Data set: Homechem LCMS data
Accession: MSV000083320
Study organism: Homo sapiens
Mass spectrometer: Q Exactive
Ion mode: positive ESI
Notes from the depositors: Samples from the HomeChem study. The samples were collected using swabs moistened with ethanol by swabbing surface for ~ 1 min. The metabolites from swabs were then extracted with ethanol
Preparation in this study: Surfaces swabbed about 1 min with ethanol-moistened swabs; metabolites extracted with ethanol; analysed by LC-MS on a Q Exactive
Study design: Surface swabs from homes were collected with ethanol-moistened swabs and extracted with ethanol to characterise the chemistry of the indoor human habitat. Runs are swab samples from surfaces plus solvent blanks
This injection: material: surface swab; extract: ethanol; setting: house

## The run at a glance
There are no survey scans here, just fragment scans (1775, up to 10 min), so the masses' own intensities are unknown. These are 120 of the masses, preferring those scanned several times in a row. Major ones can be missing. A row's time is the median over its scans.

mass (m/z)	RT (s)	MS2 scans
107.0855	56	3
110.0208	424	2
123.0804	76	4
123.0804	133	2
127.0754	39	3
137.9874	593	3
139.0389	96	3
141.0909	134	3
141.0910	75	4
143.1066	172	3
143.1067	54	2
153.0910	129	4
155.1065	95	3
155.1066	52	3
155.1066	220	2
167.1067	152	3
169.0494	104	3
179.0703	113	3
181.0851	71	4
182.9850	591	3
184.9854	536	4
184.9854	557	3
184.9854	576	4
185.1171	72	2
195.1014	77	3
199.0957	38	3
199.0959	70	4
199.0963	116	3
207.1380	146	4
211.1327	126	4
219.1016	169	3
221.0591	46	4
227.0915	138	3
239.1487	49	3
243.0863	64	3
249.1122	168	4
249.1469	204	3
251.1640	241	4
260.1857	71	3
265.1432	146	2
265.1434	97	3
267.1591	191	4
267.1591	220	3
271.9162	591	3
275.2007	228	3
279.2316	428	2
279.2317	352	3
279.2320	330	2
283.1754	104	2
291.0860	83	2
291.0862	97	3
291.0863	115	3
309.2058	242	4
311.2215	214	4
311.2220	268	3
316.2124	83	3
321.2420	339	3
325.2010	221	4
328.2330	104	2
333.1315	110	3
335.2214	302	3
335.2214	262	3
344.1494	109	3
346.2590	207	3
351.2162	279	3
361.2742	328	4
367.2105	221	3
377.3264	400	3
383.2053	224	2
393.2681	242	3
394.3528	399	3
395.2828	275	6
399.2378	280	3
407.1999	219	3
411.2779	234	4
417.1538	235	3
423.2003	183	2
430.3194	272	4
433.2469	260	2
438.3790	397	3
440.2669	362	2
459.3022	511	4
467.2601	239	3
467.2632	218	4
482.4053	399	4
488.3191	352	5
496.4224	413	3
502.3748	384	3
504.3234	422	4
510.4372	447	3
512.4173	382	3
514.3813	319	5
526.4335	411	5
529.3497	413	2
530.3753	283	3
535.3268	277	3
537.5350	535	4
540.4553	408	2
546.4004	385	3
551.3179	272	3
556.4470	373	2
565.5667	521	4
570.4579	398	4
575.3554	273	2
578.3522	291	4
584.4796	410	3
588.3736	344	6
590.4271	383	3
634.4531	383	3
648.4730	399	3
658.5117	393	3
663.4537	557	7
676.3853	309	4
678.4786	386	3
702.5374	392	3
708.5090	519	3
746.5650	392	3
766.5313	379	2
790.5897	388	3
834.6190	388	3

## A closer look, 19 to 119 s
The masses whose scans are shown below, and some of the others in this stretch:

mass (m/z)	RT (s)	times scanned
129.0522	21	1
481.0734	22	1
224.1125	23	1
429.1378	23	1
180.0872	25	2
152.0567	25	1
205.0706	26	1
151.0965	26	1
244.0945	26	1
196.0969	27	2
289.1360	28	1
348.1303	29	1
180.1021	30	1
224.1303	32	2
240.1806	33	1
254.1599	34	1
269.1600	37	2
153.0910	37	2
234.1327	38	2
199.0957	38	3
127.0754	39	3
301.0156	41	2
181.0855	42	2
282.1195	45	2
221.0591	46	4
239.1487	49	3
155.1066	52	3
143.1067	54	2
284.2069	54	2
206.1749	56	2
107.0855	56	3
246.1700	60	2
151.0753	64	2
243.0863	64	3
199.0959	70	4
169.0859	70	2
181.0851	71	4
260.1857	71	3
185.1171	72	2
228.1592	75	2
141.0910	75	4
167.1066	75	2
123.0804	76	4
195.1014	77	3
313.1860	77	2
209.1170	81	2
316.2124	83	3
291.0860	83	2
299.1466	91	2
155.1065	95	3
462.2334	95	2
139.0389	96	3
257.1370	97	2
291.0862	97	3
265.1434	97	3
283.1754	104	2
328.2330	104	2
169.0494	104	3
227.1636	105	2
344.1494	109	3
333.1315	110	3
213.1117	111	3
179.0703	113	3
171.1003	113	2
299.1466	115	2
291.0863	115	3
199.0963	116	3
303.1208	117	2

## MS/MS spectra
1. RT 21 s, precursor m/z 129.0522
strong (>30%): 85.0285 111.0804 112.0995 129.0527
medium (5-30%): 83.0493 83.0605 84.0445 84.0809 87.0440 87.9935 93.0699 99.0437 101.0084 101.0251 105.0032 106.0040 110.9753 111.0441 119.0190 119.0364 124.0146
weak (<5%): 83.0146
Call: Low-mass fragments fit 87.0440 C4H7O2+, 85.0285 C4H5O2+, 84.0445 C4H6NO+, 83.0605 C4H7N2+. Often a marker: 84.0445 (glutamate or glutamine fragment); isomers are possible. Formula: undetermined. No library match.

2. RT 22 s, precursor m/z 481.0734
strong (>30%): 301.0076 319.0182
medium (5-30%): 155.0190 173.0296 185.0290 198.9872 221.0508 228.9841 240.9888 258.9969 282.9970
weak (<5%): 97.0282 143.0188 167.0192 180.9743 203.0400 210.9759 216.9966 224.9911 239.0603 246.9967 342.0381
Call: Ranked ion formulas (unconfirmed): C20H21N2O8S2+, score 0.14. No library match.

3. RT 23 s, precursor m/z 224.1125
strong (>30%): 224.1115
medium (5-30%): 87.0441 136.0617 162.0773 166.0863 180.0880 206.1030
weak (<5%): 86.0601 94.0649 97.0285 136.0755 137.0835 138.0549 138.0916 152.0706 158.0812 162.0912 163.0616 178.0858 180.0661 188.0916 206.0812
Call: Best ion formula, uncertain: C8H18NO6+. A better scan would help confirm this.

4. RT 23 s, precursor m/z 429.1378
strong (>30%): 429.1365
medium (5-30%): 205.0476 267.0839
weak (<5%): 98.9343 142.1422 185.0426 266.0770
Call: Tentatively COc1cc(C(O)C(O)CO)cc(OC)c1OC1OC(CO)C(O)C(O)C1O or a related isomer (C17H26O11, [M+Na]+). (p = 0.69).
Annotated peaks:
  429.1365 precursor
  267.0839 C11H16NaO6+ (C6H10O5 lost)
  266.0770 C11H15NaO6+•
  205.0476 C9H10NaO4+
  185.0426 C6H10NaO5+

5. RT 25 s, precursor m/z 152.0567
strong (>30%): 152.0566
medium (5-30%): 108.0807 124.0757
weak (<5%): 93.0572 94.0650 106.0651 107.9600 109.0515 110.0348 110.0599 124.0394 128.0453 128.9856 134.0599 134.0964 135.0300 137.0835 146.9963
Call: Composition C5H6N5O+; not identified further.

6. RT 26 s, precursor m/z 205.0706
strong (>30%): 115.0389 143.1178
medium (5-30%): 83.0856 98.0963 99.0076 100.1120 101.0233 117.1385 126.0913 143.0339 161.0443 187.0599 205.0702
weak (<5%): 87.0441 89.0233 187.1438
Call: Best ion formula, uncertain: C8H13O6+. (p = 0.78).
Annotated peaks:
  205.0702 precursor
  187.0599 C8H11O5+ (H2O lost)
  161.0443 C6H9O5+ (C2H4O lost)
  143.0339 C6H7O4+ (C2H6O2 lost)
  115.0389 C5H7O3+ (C3H6O3 lost)
  101.0233 C4H5O3+ (C4H8O3 lost)
  99.0076 C4H3O3+ (C4H10O3 lost)
  89.0233 C3H5O3+ (C5H8O3 lost)
  87.0441 C4H7O2+ (C4H6O4 lost)
  83.0856 C6H11+ (C2H2O6 lost)

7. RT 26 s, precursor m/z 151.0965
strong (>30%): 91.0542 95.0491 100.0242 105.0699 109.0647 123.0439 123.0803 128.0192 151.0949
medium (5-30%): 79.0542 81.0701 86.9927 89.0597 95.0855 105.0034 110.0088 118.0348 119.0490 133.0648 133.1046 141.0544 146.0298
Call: Low-mass fragments fit 89.0597 C4H9O2+. Often a marker: 89.0597 (polyethylene glycol unit); isomers are possible. Formula: undetermined. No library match.

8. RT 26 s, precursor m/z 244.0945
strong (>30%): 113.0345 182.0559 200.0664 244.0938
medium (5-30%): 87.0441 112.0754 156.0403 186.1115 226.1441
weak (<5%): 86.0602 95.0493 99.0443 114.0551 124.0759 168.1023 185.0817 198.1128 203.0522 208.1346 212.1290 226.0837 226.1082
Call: Best ion formula, uncertain: C12H15NNaO3+. Another ion of the same compound would help confirm this.

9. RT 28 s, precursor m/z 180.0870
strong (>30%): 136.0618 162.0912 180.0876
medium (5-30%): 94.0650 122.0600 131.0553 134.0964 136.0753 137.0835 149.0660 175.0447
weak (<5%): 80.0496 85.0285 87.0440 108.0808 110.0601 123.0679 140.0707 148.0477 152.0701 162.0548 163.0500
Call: Composition C6H14NO5+; not identified further. A better scan would help confirm this.

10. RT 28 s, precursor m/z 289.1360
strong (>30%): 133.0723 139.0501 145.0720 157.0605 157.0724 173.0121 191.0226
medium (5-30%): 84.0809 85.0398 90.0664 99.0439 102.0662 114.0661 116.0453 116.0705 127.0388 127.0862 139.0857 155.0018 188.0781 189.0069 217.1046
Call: Best ion formula, uncertain: C8H17N8O4+. (p = 0.81).
Annotated peaks:
  217.1046 C6H13N6O3+ (C2H4N2O lost)
  188.0781 C5H10N5O3+ (C3H7N3O lost)
  157.0724 C5H9N4O2+ (C3H8N4O2 lost)
  145.0720 C4H9N4O2+ (C4H8N4O2 lost)
  116.0453 C3H6N3O2+ (C5H11N5O2 lost)
  114.0661 C4H8N3O+ (C4H9N5O3 lost)
  102.0662 C3H8N3O+ (C5H9N5O3 lost)
  85.0398 C3H5N2O+

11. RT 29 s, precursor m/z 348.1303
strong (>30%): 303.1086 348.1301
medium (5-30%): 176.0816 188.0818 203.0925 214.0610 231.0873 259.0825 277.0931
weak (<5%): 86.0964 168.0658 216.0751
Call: Best ion formula, uncertain: C15H18N5O5+. (p = 0.64).
Annotated peaks:
  348.1301 precursor
  303.1086 C14H15N4O4+ (CH3NO lost)
  277.0931 C12H13N4O4+ (C3H5NO lost)
  259.0825 C12H11N4O3+ (C3H7NO2 lost)
  231.0873 C11H11N4O2+ (C4H7NO3 lost)
  214.0610 C11H8N3O2+ (C4H10N2O3 lost)
  203.0925 C10H11N4O+ (C5H7NO4 lost)
  188.0818 C10H10N3O+ (C5H8N2O4 lost)
  176.0816 C9H10N3O+ (C6H8N2O4 lost)
  168.0658 C8H10NO3+ (C7H8N4O2 lost)

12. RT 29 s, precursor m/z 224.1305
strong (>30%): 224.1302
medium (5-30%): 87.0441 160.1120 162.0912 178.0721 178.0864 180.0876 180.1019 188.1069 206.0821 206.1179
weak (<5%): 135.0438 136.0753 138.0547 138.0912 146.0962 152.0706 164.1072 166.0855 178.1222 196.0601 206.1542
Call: Formula: undetermined. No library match.

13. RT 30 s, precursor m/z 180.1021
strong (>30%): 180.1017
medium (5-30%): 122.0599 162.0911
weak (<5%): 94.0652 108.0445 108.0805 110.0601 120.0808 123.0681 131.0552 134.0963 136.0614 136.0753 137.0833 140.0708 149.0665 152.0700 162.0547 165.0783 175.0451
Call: Ion C10H14NO2+, likely [M+H]+ of C10H13NO2; structure open. (p = 0.76).
Annotated peaks:
  180.1017 precursor
  162.0911 C10H12NO+ (H2O lost)
  152.0700 C8H10NO2+ (C2H4 lost)
  140.0708 C7H10NO2+ (C3H4 lost)
  137.0833 C8H11NO+•
  136.0753 C8H10NO+ (C2H4O lost)
  134.0963 C9H12N+ (CH2O2 lost)
  122.0599 C7H8NO+ (C3H6O lost)
  120.0808 C8H10N+ (C2H4O2 lost)
  110.0601 C6H8NO+ (C4H6O lost)
  108.0445 C6H6NO+ (C4H8O lost)
  94.0652 C6H8N+ (C4H6O2 lost)

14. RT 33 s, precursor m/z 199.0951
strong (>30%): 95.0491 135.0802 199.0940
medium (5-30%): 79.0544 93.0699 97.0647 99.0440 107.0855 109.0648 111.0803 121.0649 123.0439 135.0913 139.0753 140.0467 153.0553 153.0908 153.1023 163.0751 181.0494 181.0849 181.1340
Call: Neutral losses: H2O to 181.0849, 2 H2O to 163.0751, CH2O2 to 153.0908. Low-mass fragments fit 153.1023 C8H13N2O+, 153.0553 C8H9O3+, 121.0649 C8H9O+, 111.0803 C7H11O+, 109.0648 C7H9O+, 107.0855 C8H11+, 99.0440 C5H7O2+, 97.0647 C6H9O+, 95.0491 C6H7O+, 93.0699 C7H9+, 79.0544 C6H7+. Formula: undetermined. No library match.

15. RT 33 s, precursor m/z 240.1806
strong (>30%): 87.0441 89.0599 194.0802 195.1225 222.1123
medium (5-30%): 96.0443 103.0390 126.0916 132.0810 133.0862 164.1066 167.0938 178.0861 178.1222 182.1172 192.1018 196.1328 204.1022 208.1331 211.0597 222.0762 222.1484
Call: Best ion formula, uncertain: C10H26NO5+.

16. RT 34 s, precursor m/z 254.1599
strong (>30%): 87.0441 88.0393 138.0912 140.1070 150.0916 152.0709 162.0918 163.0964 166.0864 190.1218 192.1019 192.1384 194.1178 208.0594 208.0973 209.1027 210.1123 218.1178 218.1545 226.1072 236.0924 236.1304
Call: Best ion formula, uncertain: C10H24NO6+. Another ion of the same compound would help confirm this.

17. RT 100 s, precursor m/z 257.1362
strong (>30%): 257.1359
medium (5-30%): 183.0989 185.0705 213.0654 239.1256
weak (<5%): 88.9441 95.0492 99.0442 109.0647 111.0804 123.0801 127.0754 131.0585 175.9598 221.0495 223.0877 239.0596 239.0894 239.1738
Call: Best ion formula, uncertain: C11H22NaO5+. A better scan would help confirm this.

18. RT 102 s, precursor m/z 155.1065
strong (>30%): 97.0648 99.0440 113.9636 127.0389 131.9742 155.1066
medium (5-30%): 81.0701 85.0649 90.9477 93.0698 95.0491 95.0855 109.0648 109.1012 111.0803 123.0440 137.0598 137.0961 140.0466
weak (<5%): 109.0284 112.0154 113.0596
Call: Ion C9H15O2+, likely [M+H]+ of C9H14O2; structure open.

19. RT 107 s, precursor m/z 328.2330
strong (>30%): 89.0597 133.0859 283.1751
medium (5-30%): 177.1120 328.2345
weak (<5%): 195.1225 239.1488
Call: [M+NH4]+ of C14H30O7; best candidate, uncertain: CCOCCOCCOCCOCCOCCOCCO. (p = 0.63).
Annotated peaks:
  328.2345 precursor
  283.1751 C12H27O7+ (C2H7N lost)
  239.1488 C10H23O6+ (C4H11NO lost)
  195.1225 C8H19O5+ (C6H15NO2 lost)
  177.1120 C8H17O4+
  133.0859 C6H13O3+
  89.0597 C4H9O2+
Possible structures for C14H30O7 [M+NH4]+ (probability):
  CCOCCOCCOCCOCCOCCOCCO (0.63)
  none of these (0.37)

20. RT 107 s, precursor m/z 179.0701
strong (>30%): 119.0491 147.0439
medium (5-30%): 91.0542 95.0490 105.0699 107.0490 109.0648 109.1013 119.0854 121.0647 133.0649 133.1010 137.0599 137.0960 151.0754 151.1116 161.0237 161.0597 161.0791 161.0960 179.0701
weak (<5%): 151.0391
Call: Tentatively Methyl 4-hydroxycinnamate, COC(=O)C=Cc1ccc(O)cc1 or a related isomer (C10H10O3, [M+H]+). (p = 0.54).
Annotated peaks:
  179.0701 precursor
  161.0597 C10H9O2+ (H2O lost)
  151.0754 C9H11O2+ (CO lost)
  151.0391 C8H7O3+ (C2H4 lost)
  147.0439 C9H7O2+ (CH4O lost)
  137.0599 C8H9O2+ (C2H2O lost)
  133.0649 C9H9O+ (CH2O2 lost)
  121.0647 C8H9O+ (C2H2O2 lost)
  119.0491 C8H7O+ (C2H4O2 lost)
  109.0648 C7H9O+ (C3H2O2 lost)
  107.0490 C7H7O+ (C3H4O2 lost)
  105.0699 C8H9+ (C2H2O3 lost)
  95.0490 C6H7O+ (C4H4O2 lost)
  91.0542 C7H7+ (C3H4O3 lost)
Possible structures for C10H10O3 [M+H]+ (probability):
  Methyl 4-hydroxycinnamate, COC(=O)C=Cc1ccc(O)cc1 (0.34)
  Coniferyl aldehyde, COc1cc(C=CC=O)ccc1O (0.07)
  none of these (0.59)

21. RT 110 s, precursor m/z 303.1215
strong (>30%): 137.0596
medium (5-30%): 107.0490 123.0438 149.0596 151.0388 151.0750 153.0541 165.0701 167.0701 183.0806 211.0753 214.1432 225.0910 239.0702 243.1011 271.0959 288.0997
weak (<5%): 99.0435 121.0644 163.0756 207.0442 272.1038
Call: Best ion formula, uncertain: C17H19O5+. A better scan would help confirm this. (p = 0.84).
Annotated peaks:
  271.0959 C16H15O4+ (CH4O lost)
  243.1011 C15H15O3+ (C2H4O2 lost)
  239.0702 C15H11O3+
  225.0910 C15H13O2+ (C2H6O3 lost)
  211.0753 C14H11O2+ (C3H8O3 lost)
  183.0806 C13H11O+ (C4H8O4 lost)
  167.0701 C9H11O3+ (C8H8O2 lost)
  165.0701 C13H9+ (C4H10O5 lost)
  163.0756 C10H11O2+ (C7H8O3 lost)
  153.0541 C8H9O3+ (C9H10O2 lost)
  151.0750 C9H11O2+ (C8H8O3 lost)
  151.0388 C8H7O3+ (C9H12O2 lost)
  149.0596 C9H9O2+ (C8H10O3 lost)
  137.0596 C8H9O2+ (C9H10O3 lost)
  123.0438 C7H7O2+ (C10H12O3 lost)
  121.0644 C8H9O+ (C9H10O4 lost)
  107.0490 C7H7O+ (C10H12O4 lost)
  99.0435 C5H7O2+

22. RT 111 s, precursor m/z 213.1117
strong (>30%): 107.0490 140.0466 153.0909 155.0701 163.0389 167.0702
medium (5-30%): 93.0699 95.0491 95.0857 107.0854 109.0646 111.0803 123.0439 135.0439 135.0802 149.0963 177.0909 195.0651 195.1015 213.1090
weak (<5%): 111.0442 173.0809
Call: [M+H]+ of C11H16O4; best candidate, uncertain: 4-(3-hydroxypropyl)-2,6-dimethoxyphenol, COc1cc(CCCO)cc(OC)c1O. A better scan would help confirm this. (p = 0.53).
Annotated peaks:
  195.1015 C11H15O3+ (H2O lost)
  177.0909 C11H13O2+ (2 H2O lost)
  173.0809 C8H13O4+ (C3H4 lost)
  167.0702 C9H11O3+ (C2H6O lost)
  155.0701 C8H11O3+ (C3H6O lost)
  153.0909 C9H13O2+ (C2H4O2 lost)
  149.0963 C10H13O+ (CH2O2 + H2O lost)
  140.0466 C7H8O3+•
  135.0439 C8H7O2+
  123.0439 C7H7O2+ (C4H10O2 lost)
  111.0803 C7H11O+ (C4H6O3 lost)
  111.0442 C6H7O2+ (C5H10O2 lost)
  109.0646 C7H9O+ (C4H8O3 lost)
  107.0854 C8H11+ (C3H6O4 lost)
  107.0490 C7H7O+ (C4H10O3 lost)
  95.0857 C7H11+ (C4H6O4 lost)
  95.0491 C6H7O+ (C5H10O3 lost)
  93.0699 C7H9+ (C4H8O4 lost)
Possible structures for C11H16O4 [M+H]+ (probability):
  4-(3-hydroxypropyl)-2,6-dimethoxyphenol, COc1cc(CCCO)cc(OC)c1O (0.53)
  none of these (0.47)

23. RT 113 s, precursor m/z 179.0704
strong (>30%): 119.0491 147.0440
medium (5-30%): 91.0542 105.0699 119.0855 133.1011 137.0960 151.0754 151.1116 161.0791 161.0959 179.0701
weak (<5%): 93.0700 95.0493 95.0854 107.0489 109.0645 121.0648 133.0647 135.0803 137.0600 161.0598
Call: Tentatively Methyl 4-hydroxycinnamate, COC(=O)C=Cc1ccc(O)cc1 or a related isomer (C10H10O3, [M+H]+). (p = 0.54).
Annotated peaks:
  179.0701 precursor
  151.0754 C9H11O2+ (CO lost)
  147.0440 C9H7O2+ (CH4O lost)
  137.0600 C8H9O2+ (C2H2O lost)
  121.0648 C8H9O+ (C2H2O2 lost)
  119.0491 C8H7O+ (C2H4O2 lost)
  105.0699 C8H9+ (C2H2O3 lost)
  91.0542 C7H7+ (C3H4O3 lost)
Possible structures for C10H10O3 [M+H]+ (probability):
  Methyl 4-hydroxycinnamate, COC(=O)C=Cc1ccc(O)cc1 (0.34)
  Coniferyl aldehyde, COc1cc(C=CC=O)ccc1O (0.07)
  none of these (0.59)

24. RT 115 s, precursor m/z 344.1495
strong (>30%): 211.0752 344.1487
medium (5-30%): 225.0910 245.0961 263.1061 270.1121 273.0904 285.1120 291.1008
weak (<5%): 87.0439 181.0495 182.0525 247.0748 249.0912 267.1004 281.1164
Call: Best ion formula, uncertain: C19H22NO5+. (p = 0.84).
Annotated peaks:
  344.1487 precursor
  291.1008 C19H15O3+ (2 H2O + NH3 lost)
  285.1120 C17H17O4+ (C2H5NO lost)
  273.0904 C19H13O2+
  270.1121 C16H16NO3+ (C3H6O2 lost)
  267.1004 C17H15O3+ (C2H7NO2 lost)
  263.1061 C18H15O2+
  245.0961 C18H13O+
  225.0910 C15H13O2+ (C4H9NO3 lost)
  211.0752 C14H11O2+ (C5H11NO3 lost)

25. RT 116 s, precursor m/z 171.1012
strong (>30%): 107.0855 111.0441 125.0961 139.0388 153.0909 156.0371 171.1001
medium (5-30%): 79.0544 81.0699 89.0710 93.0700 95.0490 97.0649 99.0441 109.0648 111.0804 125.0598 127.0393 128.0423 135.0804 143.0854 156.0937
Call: Ion C9H15O3+, likely [M+H]+ of C9H14O3; structure open. A better scan would help confirm this. (p = 0.83).
Annotated peaks:
  171.1001 precursor
  153.0909 C9H13O2+ (H2O lost)
  127.0393 C6H7O3+ (C3H8 lost)
  125.0598 C7H9O2+ (C2H6O lost)
  111.0804 C7H11O+ (C2H4O2 lost)
  111.0441 C6H7O2+ (C3H8O lost)
  109.0648 C7H9O+ (C2H6O2 lost)
  107.0855 C8H11+ (CH2O2 + H2O lost)
  99.0441 C5H7O2+ (C4H8O lost)
  97.0649 C6H9O+ (C3H6O2 lost)
  95.0490 C6H7O+ (C3H8O2 lost)
  93.0700 C7H9+ (C2H6O3 lost)
  81.0699 C6H9+ (C3H6O3 lost)
  79.0544 C6H7+ (C3H8O3 lost)

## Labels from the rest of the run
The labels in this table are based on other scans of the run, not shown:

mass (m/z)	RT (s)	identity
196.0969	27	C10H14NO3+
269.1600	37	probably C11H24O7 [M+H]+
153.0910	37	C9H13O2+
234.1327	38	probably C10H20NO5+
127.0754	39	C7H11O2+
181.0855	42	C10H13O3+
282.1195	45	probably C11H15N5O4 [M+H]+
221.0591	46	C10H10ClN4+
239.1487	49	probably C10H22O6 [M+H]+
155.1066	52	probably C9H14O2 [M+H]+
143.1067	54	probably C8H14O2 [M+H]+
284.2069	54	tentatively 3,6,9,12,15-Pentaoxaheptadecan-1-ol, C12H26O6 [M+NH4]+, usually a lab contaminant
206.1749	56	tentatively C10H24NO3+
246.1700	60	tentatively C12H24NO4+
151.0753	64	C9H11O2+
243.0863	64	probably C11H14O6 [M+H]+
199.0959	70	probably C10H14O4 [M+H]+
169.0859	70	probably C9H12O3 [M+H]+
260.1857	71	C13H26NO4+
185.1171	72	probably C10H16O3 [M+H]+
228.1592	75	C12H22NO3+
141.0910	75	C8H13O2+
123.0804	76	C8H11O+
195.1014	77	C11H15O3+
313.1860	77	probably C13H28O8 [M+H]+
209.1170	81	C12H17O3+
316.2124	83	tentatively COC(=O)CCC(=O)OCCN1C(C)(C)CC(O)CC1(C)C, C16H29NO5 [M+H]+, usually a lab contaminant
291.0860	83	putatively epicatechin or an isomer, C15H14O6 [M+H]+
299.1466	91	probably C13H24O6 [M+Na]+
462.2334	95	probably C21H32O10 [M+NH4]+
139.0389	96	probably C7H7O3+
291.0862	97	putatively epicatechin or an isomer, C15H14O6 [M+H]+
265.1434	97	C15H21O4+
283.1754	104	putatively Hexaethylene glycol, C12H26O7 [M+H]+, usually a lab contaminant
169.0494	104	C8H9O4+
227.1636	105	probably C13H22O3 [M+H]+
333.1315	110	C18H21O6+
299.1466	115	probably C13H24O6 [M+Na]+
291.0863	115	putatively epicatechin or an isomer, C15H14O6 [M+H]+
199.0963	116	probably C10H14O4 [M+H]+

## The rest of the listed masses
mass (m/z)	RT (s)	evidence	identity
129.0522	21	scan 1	unassigned
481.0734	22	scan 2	unassigned
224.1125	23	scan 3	tentatively C8H18NO6+
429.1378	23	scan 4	tentatively COc1cc(C(O)C(O)CO)cc(OC)c1OC1OC(CO)C(O)C(O)C1O or an isomer, C17H26O11 [M+Na]+
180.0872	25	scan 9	probably C6H14NO5+
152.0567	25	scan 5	probably C5H6N5O+
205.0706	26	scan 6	tentatively C8H13O6+
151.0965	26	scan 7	unassigned
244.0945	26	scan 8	tentatively C12H15NNaO3+
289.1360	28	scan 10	tentatively C8H17N8O4+
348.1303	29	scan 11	tentatively C15H18N5O5+
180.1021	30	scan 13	probably C10H13NO2 [M+H]+
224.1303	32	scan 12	unassigned
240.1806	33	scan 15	tentatively C10H26NO5+
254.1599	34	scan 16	tentatively C10H24NO6+
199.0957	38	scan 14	unassigned
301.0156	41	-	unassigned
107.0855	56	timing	probably [M+H-2H2O]+ of the molecule that gives 143.1067 (C8H14O2)
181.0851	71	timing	probably [M+H-H2O]+ of the molecule that gives 199.0959 (C10H14O4)
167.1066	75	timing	probably [M+H-H2O]+ of the molecule that gives 185.1171 (C10H16O3)
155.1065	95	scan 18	probably C9H14O2 [M+H]+
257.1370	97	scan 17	tentatively C11H22NaO5+
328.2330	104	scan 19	tentatively CCOCCOCCOCCOCCOCCOCCO, C14H30O7 [M+NH4]+, usually a lab contaminant
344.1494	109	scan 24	tentatively C19H22NO5+
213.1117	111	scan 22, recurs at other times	tentatively 4-(3-hydroxypropyl)-2,6-dimethoxyphenol, C11H16O4 [M+H]+ (perhaps background, or a peak's tail)
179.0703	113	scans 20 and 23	tentatively Methyl 4-hydroxycinnamate or an isomer, C10H10O3 [M+H]+
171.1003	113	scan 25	probably C9H14O3 [M+H]+
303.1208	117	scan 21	tentatively C17H19O5+

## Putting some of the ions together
- At 54 s, 2 masses probably come from one molecule, C8H14O2: 143.1067 [M+H]+ and 107.0855 [M+H-2H2O]+.
- At 70 s, 2 masses probably come from one molecule, C10H14O4: 199.0959 [M+H]+ and 181.0851 [M+H-H2O]+.
- At 72 s, 2 masses probably come from one molecule, C10H16O3: 185.1171 [M+H]+ and 167.1066 [M+H-H2O]+.